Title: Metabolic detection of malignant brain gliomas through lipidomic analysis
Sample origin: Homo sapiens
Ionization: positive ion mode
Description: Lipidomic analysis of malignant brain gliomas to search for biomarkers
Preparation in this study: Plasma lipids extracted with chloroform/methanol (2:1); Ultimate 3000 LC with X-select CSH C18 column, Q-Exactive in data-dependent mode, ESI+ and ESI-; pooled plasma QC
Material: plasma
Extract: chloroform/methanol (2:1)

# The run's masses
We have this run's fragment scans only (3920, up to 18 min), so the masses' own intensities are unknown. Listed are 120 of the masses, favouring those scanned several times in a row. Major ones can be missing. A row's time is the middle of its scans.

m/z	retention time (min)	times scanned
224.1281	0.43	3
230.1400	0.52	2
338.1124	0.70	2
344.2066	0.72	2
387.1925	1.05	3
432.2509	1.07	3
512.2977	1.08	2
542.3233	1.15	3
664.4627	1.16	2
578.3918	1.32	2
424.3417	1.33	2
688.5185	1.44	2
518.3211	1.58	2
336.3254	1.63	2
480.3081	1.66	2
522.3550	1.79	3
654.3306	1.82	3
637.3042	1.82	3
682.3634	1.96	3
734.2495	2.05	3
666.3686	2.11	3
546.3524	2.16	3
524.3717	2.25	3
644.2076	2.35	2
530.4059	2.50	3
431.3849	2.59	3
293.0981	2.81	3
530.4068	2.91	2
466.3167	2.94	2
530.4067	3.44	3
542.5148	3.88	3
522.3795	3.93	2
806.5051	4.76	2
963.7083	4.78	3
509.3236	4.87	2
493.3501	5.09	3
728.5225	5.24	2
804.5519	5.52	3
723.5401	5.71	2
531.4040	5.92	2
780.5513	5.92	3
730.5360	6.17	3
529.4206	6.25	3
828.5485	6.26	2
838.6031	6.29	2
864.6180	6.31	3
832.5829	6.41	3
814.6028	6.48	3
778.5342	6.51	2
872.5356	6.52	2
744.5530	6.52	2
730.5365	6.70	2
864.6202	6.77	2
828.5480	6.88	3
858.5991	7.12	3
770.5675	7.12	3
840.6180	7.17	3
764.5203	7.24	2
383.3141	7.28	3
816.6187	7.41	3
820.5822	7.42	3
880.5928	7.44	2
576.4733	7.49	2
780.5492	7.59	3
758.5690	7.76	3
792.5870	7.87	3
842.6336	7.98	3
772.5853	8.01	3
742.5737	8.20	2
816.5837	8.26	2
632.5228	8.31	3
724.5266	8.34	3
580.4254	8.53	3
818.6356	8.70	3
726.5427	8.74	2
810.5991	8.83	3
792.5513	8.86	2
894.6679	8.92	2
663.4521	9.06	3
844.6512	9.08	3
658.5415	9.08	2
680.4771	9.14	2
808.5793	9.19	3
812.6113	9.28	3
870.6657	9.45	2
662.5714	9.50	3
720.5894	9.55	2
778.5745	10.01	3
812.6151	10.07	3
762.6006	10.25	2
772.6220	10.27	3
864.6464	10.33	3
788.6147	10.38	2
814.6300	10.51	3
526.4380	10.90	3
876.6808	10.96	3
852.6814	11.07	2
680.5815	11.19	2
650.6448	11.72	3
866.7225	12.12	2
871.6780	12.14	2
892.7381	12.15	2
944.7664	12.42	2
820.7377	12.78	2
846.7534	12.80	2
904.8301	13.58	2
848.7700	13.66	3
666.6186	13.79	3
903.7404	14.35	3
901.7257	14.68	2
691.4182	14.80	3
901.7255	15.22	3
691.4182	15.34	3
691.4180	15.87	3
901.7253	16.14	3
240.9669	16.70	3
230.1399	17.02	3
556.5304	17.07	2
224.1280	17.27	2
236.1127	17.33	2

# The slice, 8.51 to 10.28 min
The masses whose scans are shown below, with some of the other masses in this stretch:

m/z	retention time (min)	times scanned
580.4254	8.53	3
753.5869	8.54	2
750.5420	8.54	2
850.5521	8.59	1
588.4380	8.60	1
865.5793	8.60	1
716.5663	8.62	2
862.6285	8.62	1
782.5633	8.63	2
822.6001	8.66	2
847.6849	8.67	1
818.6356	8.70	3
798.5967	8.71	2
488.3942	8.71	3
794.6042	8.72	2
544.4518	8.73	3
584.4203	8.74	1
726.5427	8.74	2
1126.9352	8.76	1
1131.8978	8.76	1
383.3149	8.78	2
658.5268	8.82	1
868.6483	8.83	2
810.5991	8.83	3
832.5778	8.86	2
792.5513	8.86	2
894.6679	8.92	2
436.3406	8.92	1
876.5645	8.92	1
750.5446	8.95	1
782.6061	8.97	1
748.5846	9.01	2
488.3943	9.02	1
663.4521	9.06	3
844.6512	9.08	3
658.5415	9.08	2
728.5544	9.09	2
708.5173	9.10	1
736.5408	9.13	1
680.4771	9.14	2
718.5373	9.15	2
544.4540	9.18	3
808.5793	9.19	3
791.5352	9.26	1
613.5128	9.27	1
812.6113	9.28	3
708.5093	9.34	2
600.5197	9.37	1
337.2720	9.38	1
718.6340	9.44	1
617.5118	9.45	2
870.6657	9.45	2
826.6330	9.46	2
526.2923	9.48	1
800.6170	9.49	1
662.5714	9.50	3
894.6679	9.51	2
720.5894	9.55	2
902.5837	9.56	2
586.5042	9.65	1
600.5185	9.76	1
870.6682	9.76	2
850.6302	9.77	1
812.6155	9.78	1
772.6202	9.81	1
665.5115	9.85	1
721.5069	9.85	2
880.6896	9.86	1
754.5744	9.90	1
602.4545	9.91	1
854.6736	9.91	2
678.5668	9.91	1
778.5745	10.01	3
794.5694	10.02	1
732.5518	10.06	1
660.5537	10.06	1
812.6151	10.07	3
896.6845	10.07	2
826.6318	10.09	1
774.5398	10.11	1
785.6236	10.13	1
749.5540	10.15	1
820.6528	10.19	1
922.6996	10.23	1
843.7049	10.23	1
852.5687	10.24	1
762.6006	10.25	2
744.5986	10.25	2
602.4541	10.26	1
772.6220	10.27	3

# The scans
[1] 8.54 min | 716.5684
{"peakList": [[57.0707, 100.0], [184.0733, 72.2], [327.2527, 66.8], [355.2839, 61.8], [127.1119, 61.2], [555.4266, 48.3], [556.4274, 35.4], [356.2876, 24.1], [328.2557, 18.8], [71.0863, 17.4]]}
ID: Low-mass fragments fit 71.0863 C5H11+, 57.0707 C4H9+.

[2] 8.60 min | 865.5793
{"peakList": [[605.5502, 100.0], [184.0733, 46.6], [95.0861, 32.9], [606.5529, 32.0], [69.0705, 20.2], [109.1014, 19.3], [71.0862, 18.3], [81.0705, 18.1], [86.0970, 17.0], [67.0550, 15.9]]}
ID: Low-mass fragments fit 109.1014 C8H13+, 95.0861 C7H11+, 86.0970 C5H12N+, 81.0705 C6H9+, 71.0862 C5H11+, 69.0705 C5H9+, 67.0550 C5H7+.

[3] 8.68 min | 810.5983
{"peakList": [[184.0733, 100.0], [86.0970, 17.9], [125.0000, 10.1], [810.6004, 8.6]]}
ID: Level 3: PC 38:4 | C46H84NO8P | [M+H]+.
Peak formulas, by exact mass:
  810.6004 C46H85NO8P+ (precursor)
  184.0733 C5H15NO4P+
  125.0000 C2H6O4P+
  86.0970 C5H12N+

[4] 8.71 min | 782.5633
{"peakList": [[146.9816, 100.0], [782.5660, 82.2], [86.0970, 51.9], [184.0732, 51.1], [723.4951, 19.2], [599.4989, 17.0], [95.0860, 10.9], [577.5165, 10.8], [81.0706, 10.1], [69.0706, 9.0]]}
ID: Likely formula C42H82NO8P ([M+Na]+, ion C42H82NNaO8P+). Confidence 0.73. Class: Glycerophospholipids.
Peak formulas, by exact mass:
  782.5660 C42H82NNaO8P+ (precursor)
  723.4951 C39H73NaO8P+ (loss of C3H9N)
  146.9816 C2H5NaO4P+
  95.0860 C7H11+
  86.0970 C5H12N+
  81.0706 C6H9+
  69.0706 C5H9+

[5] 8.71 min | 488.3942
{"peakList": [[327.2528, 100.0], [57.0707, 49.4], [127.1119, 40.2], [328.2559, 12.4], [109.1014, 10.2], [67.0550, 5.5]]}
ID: Tentative composition C27H54NO6+.
Peak formulas, by exact mass:
  327.2528 C19H35O4+
  127.1119 C8H15O+
  109.1014 C8H13+
  67.0550 C5H7+
  57.0707 C4H9+

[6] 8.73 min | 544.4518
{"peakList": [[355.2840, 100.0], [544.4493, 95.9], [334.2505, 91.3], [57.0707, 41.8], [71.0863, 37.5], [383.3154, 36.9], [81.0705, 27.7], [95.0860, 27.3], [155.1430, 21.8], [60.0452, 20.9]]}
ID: Low-mass fragments fit 95.0860 C7H11+, 81.0705 C6H9+, 71.0863 C5H11+, 60.0452 C2H6NO+, 57.0707 C4H9+.

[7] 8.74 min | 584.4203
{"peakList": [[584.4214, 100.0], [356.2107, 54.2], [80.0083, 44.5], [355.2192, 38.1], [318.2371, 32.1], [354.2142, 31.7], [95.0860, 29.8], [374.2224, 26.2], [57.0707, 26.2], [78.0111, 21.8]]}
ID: Low-mass fragments fit 95.0860 C7H11+, 57.0707 C4H9+.

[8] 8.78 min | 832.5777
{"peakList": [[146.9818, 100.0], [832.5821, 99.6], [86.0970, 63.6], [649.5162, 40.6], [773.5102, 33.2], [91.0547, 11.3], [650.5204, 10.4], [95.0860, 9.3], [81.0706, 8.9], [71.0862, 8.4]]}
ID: Elutes with scan 3, and the two masses fit one molecule, C46H84NO8P, as [M+H]+ there and [M+Na]+ here. So this ion is probably C46H84NNaO8P+.
Peak formulas, by exact mass:
  832.5821 C46H84NNaO8P+ (precursor)
  773.5102 C43H75NaO8P+ (loss of C3H9N)
  146.9818 C2H5NaO4P+
  95.0860 C7H11+
  91.0547 C7H7+
  86.0970 C5H12N+
  81.0706 C6H9+
  71.0862 C5H11+

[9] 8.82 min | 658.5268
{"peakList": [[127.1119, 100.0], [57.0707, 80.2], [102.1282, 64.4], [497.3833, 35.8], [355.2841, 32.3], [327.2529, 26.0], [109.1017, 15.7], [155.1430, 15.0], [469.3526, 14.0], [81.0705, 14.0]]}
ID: Formula candidates: C37H72NO8+, score 0.44. Low-mass fragments fit 109.1017 C8H13+, 102.1282 C6H16N+, 81.0705 C6H9+, 57.0707 C4H9+.

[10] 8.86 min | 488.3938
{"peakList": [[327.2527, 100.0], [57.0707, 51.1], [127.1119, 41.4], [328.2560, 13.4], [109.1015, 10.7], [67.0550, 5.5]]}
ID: Tentative composition C27H54NO6+.
Peak formulas, by exact mass:
  327.2527 C19H35O4+
  127.1119 C8H15O+
  109.1015 C8H13+
  67.0550 C5H7+
  57.0707 C4H9+

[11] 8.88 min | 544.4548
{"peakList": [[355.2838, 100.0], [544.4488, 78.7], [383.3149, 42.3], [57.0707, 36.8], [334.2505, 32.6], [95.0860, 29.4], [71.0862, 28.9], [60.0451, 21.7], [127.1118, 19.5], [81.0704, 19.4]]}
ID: Formula candidates: C31H62NO6+, score 0.56. If C31H62NO6+: assigned product ions: 383.3149 C23H43O4+, 355.2838 C21H39O4+, 127.1118 C8H15O+, 95.0860 C7H11+, 81.0704 C6H9+, 71.0862 C5H11+, 57.0707 C4H9+.

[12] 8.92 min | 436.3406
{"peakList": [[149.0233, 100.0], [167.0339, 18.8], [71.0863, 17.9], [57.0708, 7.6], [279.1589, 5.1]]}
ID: Likely formula C26H42O4 ([M+NH4]+, ion C26H46NO4+). Confidence 0.93. Class: Benzene and substituted derivatives.
Peak formulas, by exact mass:
  279.1589 C16H23O4+
  167.0339 C8H7O4+
  149.0233 C8H5O3+
  71.0863 C5H11+
  57.0708 C4H9+
Ranked candidates for C26H42O4 [M+NH4]+:
  Dinonyl phthalate, CCCCCCCCCOC(=O)c1ccccc1C(=O)OCCCCCCCCC: 0.11
  Octyl decyl phthalate, CCCCCCCCCCOC(=O)c1ccccc1C(=O)OCCCCCCCC: 0.05
  1-O-heptyl 2-O-undecyl benzene-1,2-dicarboxylate, CCCCCCCCCCCOC(=O)c1ccccc1C(=O)OCCCCCCC: 0.04
  bis(2-ethylheptyl) benzene-1,2-dicarboxylate, CCCCCC(CC)COC(=O)c1ccccc1C(=O)OCC(CC)CCCCC: 0.03
  other: 0.77

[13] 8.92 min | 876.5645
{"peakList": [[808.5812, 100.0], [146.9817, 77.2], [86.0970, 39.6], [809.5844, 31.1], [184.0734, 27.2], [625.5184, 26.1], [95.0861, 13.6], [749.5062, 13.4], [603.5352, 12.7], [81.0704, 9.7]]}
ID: Low-mass fragments fit 95.0861 C7H11+, 86.0970 C5H12N+, 81.0704 C6H9+.

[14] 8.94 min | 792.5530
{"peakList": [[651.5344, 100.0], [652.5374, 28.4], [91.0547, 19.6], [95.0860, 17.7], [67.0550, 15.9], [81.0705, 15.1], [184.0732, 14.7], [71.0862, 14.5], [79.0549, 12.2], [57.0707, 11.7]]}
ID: Composition C45H79NO8P+; not identified further. Confidence 0.99. Class: Glycerophospholipids.
Peak formulas, by exact mass:
  184.0732 C5H15NO4P+
  95.0860 C7H11+
  91.0547 C7H7+
  81.0705 C6H9+
  79.0549 C6H7+
  71.0862 C5H11+
  67.0550 C5H7+
  57.0707 C4H9+

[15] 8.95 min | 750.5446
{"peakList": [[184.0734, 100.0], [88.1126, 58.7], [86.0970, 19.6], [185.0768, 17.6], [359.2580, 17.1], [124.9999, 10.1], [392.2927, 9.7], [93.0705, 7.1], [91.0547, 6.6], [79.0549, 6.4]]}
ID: Tentative composition C43H77NO7P+. Confidence 0.87. Class: Glycerophospholipids.
Peak formulas, by exact mass:
  392.2927 C20H43NO4P+
  359.2580 C23H35O3+
  184.0734 C5H15NO4P+
  124.9999 C2H6O4P+
  93.0705 C7H9+
  91.0547 C7H7+
  88.1126 C5H14N+
  86.0970 C5H12N+
  79.0549 C6H7+

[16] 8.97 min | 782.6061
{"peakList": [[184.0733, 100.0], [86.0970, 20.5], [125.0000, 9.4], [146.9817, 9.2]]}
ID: Tentative composition C45H85NO7P+. Confidence 0.85.
Peak formulas, by exact mass:
  184.0733 C5H15NO4P+
  125.0000 C2H6O4P+
  86.0970 C5H12N+

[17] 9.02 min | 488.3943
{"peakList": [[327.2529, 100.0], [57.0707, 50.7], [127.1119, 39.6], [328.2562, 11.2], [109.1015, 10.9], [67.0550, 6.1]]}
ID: Tentative composition C27H54NO6+.
Peak formulas, by exact mass:
  327.2529 C19H35O4+
  127.1119 C8H15O+
  109.1015 C8H13+
  67.0550 C5H7+
  57.0707 C4H9+

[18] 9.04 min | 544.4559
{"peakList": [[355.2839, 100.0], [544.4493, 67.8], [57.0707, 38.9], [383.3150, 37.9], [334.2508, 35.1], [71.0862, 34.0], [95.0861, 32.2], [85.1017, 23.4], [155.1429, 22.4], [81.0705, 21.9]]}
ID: Formula candidates: C31H62NO6+, score 0.75. If C31H62NO6+: fragment formulas: 383.3150 C23H43O4+, 355.2839 C21H39O4+, 155.1429 C10H19O+, 95.0861 C7H11+, 85.1017 C6H13+, 81.0705 C6H9+, 71.0862 C5H11+, 57.0707 C4H9+.

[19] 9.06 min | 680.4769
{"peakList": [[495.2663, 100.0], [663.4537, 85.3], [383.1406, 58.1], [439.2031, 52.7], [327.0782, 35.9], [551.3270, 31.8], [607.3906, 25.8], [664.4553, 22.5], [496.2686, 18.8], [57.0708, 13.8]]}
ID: [M+NH4]+ of C42H63O4P, probably Tris(2,4-di-tert-butylphenyl)phosphate, CC(C)(C)c1ccc(OP(=O)(Oc2ccc(C(C)(C)C)cc2C(C)(C)C)Oc2ccc(C(C)(C)C)cc2C(C)(C)C)c(C(C)(C)C)c1. Confidence 0.86. Class: Organic phosphoric acids and derivatives.
Peak formulas, by exact mass:
  663.4537 C42H64O4P+ (loss of NH3)
  607.3906 C38H56O4P+ (loss of C4H11N)
  551.3270 C34H48O4P+
  495.2663 C30H40O4P+
  439.2031 C26H32O4P+
  383.1406 C22H24O4P+
  327.0782 C18H16O4P+
  57.0708 C4H9+ from *C(C)(C)C
Ranked candidates for C42H63O4P [M+NH4]+:
  Tris(2,4-di-tert-butylphenyl)phosphate, CC(C)(C)c1ccc(OP(=O)(Oc2ccc(C(C)(C)C)cc2C(C)(C)C)Oc2ccc(C(C)(C)C)cc2C(C)(C)C)c(C(C)(C)C)c1: 0.86
  other: 0.14

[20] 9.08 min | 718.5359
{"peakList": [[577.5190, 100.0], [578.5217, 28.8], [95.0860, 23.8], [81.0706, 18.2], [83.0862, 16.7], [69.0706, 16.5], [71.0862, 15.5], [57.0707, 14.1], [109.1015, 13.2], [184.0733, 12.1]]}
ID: Composition C39H77NO8P+; not identified further. Confidence 0.95. Class: Glycerophospholipids. This scan alone may not settle the call.
Peak formulas, by exact mass:
  577.5190 C37H69O4+
  184.0733 C5H15NO4P+
  109.1015 C8H13+
  95.0860 C7H11+
  83.0862 C6H11+
  81.0706 C6H9+
  71.0862 C5H11+
  69.0706 C5H9+
  57.0707 C4H9+

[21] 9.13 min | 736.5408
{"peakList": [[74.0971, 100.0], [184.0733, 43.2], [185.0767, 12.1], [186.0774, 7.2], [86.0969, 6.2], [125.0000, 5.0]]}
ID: Low-mass fragments fit 86.0969 C5H12N+, 74.0971 C4H12N+.

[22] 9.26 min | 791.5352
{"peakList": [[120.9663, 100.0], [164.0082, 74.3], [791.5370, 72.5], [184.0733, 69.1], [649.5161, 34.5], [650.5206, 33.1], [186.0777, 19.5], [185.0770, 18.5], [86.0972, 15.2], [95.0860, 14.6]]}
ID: Tentative composition C43H78NNaO8P+. The selected precursor is its M+1 isotope peak. Confidence 0.72.

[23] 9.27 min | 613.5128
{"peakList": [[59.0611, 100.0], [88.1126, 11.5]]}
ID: Tentative composition C35H69N2O6+. Another ion of the same compound would help confirm this. Confidence 0.55.
Peak formulas, by exact mass:
  88.1126 C5H14N+
  59.0611 C2H7N2+

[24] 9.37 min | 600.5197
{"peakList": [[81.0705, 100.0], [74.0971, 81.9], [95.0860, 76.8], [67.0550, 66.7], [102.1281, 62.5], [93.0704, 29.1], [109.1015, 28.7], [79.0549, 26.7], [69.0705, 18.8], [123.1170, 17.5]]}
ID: Formula candidates: C35H70NO6+, score 0.82. If C35H70NO6+: assigned ions: 123.1170 C9H15+, 109.1015 C8H13+, 95.0860 C7H11+, 93.0704 C7H9+, 81.0705 C6H9+, 79.0549 C6H7+, 69.0705 C5H9+, 67.0550 C5H7+.

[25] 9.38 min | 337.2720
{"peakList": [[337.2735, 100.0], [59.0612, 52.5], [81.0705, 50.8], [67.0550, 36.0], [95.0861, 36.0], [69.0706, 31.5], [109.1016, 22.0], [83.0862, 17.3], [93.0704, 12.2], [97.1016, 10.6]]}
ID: Composition C21H37O3+; not identified further. Confidence 0.92.
Peak formulas, by exact mass:
  337.2735 C21H37O3+ (precursor)
  109.1016 C8H13+
  97.1016 C7H13+
  95.0861 C7H11+
  93.0704 C7H9+
  83.0862 C6H11+
  81.0705 C6H9+
  69.0706 C5H9+
  67.0550 C5H7+

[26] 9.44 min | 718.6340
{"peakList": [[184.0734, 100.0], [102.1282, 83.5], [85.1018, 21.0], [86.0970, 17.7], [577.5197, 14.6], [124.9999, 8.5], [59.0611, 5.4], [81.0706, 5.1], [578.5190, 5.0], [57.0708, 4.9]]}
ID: Low-mass fragments fit 102.1282 C6H16N+, 86.0970 C5H12N+, 85.1018 C6H13+, 81.0706 C6H9+, 59.0611 C2H7N2+.

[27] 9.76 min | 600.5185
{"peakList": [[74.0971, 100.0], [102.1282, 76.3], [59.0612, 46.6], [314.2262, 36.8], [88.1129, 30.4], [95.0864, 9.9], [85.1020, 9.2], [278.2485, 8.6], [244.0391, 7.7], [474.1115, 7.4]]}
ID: Low-mass fragments fit 102.1282 C6H16N+, 95.0864 C7H11+, 88.1129 C5H14N+, 85.1020 C6H13+, 74.0971 C4H12N+, 59.0612 C2H7N2+.

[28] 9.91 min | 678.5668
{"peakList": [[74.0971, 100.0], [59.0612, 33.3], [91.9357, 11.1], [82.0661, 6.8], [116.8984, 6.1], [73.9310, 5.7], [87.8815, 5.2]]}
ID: Tentative composition C45H73N3Na+. Confidence 0.74.
Peak formulas, by exact mass:
  82.0661 C5H8N+
  74.0971 C4H12N+
  59.0612 C2H7N2+

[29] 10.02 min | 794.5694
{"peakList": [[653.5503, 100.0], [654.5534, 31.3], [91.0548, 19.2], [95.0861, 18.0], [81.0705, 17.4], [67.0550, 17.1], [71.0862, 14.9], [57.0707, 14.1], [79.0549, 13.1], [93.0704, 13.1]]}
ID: Composition C45H81NO8P+; not identified further. Confidence 1.00. Class: Glycerophospholipids.
Peak formulas, by exact mass:
  95.0861 C7H11+
  93.0704 C7H9+
  91.0548 C7H7+
  81.0705 C6H9+
  79.0549 C6H7+
  71.0862 C5H11+
  67.0550 C5H7+
  57.0707 C4H9+

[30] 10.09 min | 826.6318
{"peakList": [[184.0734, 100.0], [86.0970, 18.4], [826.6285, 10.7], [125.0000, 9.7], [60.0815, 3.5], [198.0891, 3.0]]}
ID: Tentative composition C47H89NO8P+. Confidence 0.87. Class: Glycerophospholipids.
Peak formulas, by exact mass:
  826.6285 C47H89NO8P+ (precursor)
  184.0734 C5H15NO4P+
  125.0000 C2H6O4P+
  86.0970 C5H12N+

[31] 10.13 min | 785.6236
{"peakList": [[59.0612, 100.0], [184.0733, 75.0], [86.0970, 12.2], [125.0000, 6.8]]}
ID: Low-mass fragments fit 86.0970 C5H12N+, 59.0612 C2H7N2+.

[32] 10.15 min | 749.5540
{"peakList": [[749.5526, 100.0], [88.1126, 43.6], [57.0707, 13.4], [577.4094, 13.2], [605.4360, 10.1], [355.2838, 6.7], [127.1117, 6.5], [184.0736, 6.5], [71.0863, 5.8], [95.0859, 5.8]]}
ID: Composition C42H78NaO9+; not identified further. Confidence 0.92. Class: Glycerolipids. Another ion of the same compound would help confirm this.
Peak formulas, by exact mass:
  749.5526 C42H78NaO9+ (precursor)
  577.4094 C32H58NaO7+
  127.1117 C8H15O+
  95.0859 C7H11+
  71.0863 C5H11+
  57.0707 C4H9+

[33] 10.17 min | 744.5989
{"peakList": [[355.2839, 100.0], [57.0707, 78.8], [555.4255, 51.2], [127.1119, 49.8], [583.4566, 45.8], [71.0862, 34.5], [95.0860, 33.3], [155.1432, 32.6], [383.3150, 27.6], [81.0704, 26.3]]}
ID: Likely formula C42H78O9 ([M+NH4]+, ion C42H82NO9+). Confidence 0.94. Class: Glycerolipids.
Peak formulas, by exact mass:
  583.4566 C34H63O7+
  555.4255 C32H59O7+
  383.3150 C23H43O4+
  355.2839 C21H39O4+
  155.1432 C10H19O+
  127.1119 C8H15O+
  95.0860 C7H11+
  81.0704 C6H9+
  71.0862 C5H11+
  57.0707 C4H9+
Ranked candidates for C42H78O9 [M+NH4]+:
  CCCCCCCCCC(=O)OCC(COCC(COC(=O)CCCCCCC)OC(=O)CCCCCCC)OC(=O)CCCCCCCCC (in silico): 0.04
  CCCCCCCCCC(=O)OC(COCC(COC(=O)CCCCCCC)OC(=O)CCCCCCCCC)COC(=O)CCCCCCC (in silico): 0.04
  CCCCCCCCCC(=O)OCC(COCC(COC(=O)CCCCCCC)OC(=O)CCCCCCCCC)OC(=O)CCCCCCC (in silico): 0.03
  other: 0.89

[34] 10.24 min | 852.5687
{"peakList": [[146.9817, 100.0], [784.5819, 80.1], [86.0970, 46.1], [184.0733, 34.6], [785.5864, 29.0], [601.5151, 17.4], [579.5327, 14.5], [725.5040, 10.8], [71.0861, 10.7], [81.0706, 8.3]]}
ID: Low-mass fragments fit 86.0970 C5H12N+, 81.0706 C6H9+, 71.0861 C5H11+.

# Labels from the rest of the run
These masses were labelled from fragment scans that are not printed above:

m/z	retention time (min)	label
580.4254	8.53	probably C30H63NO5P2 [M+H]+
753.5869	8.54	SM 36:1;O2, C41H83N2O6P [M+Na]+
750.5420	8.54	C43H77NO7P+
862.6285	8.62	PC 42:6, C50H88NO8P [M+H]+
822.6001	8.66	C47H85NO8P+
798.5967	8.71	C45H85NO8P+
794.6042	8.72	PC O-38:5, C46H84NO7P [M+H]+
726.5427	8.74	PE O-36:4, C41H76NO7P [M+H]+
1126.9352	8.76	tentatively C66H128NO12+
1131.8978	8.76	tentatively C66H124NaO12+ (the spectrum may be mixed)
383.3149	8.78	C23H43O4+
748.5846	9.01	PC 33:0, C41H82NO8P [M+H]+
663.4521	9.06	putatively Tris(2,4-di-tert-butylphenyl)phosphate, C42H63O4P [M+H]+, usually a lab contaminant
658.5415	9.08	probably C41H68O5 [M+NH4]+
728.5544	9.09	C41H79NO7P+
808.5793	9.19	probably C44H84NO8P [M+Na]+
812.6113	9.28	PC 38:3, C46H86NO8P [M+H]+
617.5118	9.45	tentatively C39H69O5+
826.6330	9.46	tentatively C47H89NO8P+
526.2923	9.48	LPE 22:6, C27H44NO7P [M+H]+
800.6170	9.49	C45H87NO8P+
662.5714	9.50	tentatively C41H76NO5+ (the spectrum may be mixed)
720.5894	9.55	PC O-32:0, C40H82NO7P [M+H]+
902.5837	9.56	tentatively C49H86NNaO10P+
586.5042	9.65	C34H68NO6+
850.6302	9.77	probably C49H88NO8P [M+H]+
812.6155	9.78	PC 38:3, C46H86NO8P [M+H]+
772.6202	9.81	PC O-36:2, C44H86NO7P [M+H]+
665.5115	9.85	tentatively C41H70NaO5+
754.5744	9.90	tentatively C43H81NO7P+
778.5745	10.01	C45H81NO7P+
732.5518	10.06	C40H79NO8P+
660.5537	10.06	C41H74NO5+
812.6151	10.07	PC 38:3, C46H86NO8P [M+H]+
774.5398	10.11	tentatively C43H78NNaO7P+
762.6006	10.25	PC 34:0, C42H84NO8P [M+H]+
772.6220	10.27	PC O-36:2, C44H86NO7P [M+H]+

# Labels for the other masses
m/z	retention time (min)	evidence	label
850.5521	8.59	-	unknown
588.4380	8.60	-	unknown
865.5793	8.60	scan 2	unknown
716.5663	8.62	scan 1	unknown
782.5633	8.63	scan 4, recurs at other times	probably C42H82NO8P [M+Na]+ (perhaps background, or a peak's tail)
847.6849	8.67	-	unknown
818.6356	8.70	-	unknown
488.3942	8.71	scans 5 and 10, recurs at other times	tentatively C27H54NO6+ (perhaps background, or a peak's tail)
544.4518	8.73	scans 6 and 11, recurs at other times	unknown (perhaps background, or a peak's tail)
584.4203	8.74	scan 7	unknown
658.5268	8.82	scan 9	unknown
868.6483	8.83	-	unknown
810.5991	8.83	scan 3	PC 38:4, C46H84NO8P [M+H]+
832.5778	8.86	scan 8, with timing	probably [M+Na]+ of the molecule that gives 810.5991 (PC 38:4)
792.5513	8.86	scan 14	C45H79NO8P+
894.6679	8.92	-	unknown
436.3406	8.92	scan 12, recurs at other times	probably C26H42O4 [M+NH4]+ (perhaps background, or a peak's tail)
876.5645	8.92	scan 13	unknown
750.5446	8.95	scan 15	tentatively C43H77NO7P+
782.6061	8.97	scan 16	tentatively C45H85NO7P+
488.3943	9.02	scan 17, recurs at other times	tentatively C27H54NO6+ (perhaps background, or a peak's tail)
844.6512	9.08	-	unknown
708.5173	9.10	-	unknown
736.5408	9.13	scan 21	unknown
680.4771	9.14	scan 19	likely Tris(2,4-di-tert-butylphenyl)phosphate, C42H63O4P [M+NH4]+, usually a lab contaminant
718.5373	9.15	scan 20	probably C39H77NO8P+
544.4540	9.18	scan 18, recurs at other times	unknown (perhaps background, or a peak's tail)
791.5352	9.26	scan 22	perhaps an isotope peak of C43H78NNaO8P+
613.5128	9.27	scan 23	tentatively C35H69N2O6+
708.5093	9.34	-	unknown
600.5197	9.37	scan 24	unknown
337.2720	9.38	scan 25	C21H37O3+
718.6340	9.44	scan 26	unknown
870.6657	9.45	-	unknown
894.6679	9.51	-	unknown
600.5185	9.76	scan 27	unknown
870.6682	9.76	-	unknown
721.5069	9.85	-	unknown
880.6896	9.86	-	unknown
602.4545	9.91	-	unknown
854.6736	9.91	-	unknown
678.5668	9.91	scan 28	tentatively C45H73N3Na+
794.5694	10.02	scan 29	C45H81NO8P+
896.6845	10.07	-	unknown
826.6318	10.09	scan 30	tentatively C47H89NO8P+
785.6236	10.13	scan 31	unknown
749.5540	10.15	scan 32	probably C42H78NaO9+
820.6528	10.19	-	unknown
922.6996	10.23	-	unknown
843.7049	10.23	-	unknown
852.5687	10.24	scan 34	unknown
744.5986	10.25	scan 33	probably C42H78O9 [M+NH4]+
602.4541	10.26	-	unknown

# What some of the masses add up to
- At 8.83 min, 2 masses probably come from one molecule, PC 38:4 (C46H84NO8P): 810.5991 [M+H]+ and 832.5778 [M+Na]+.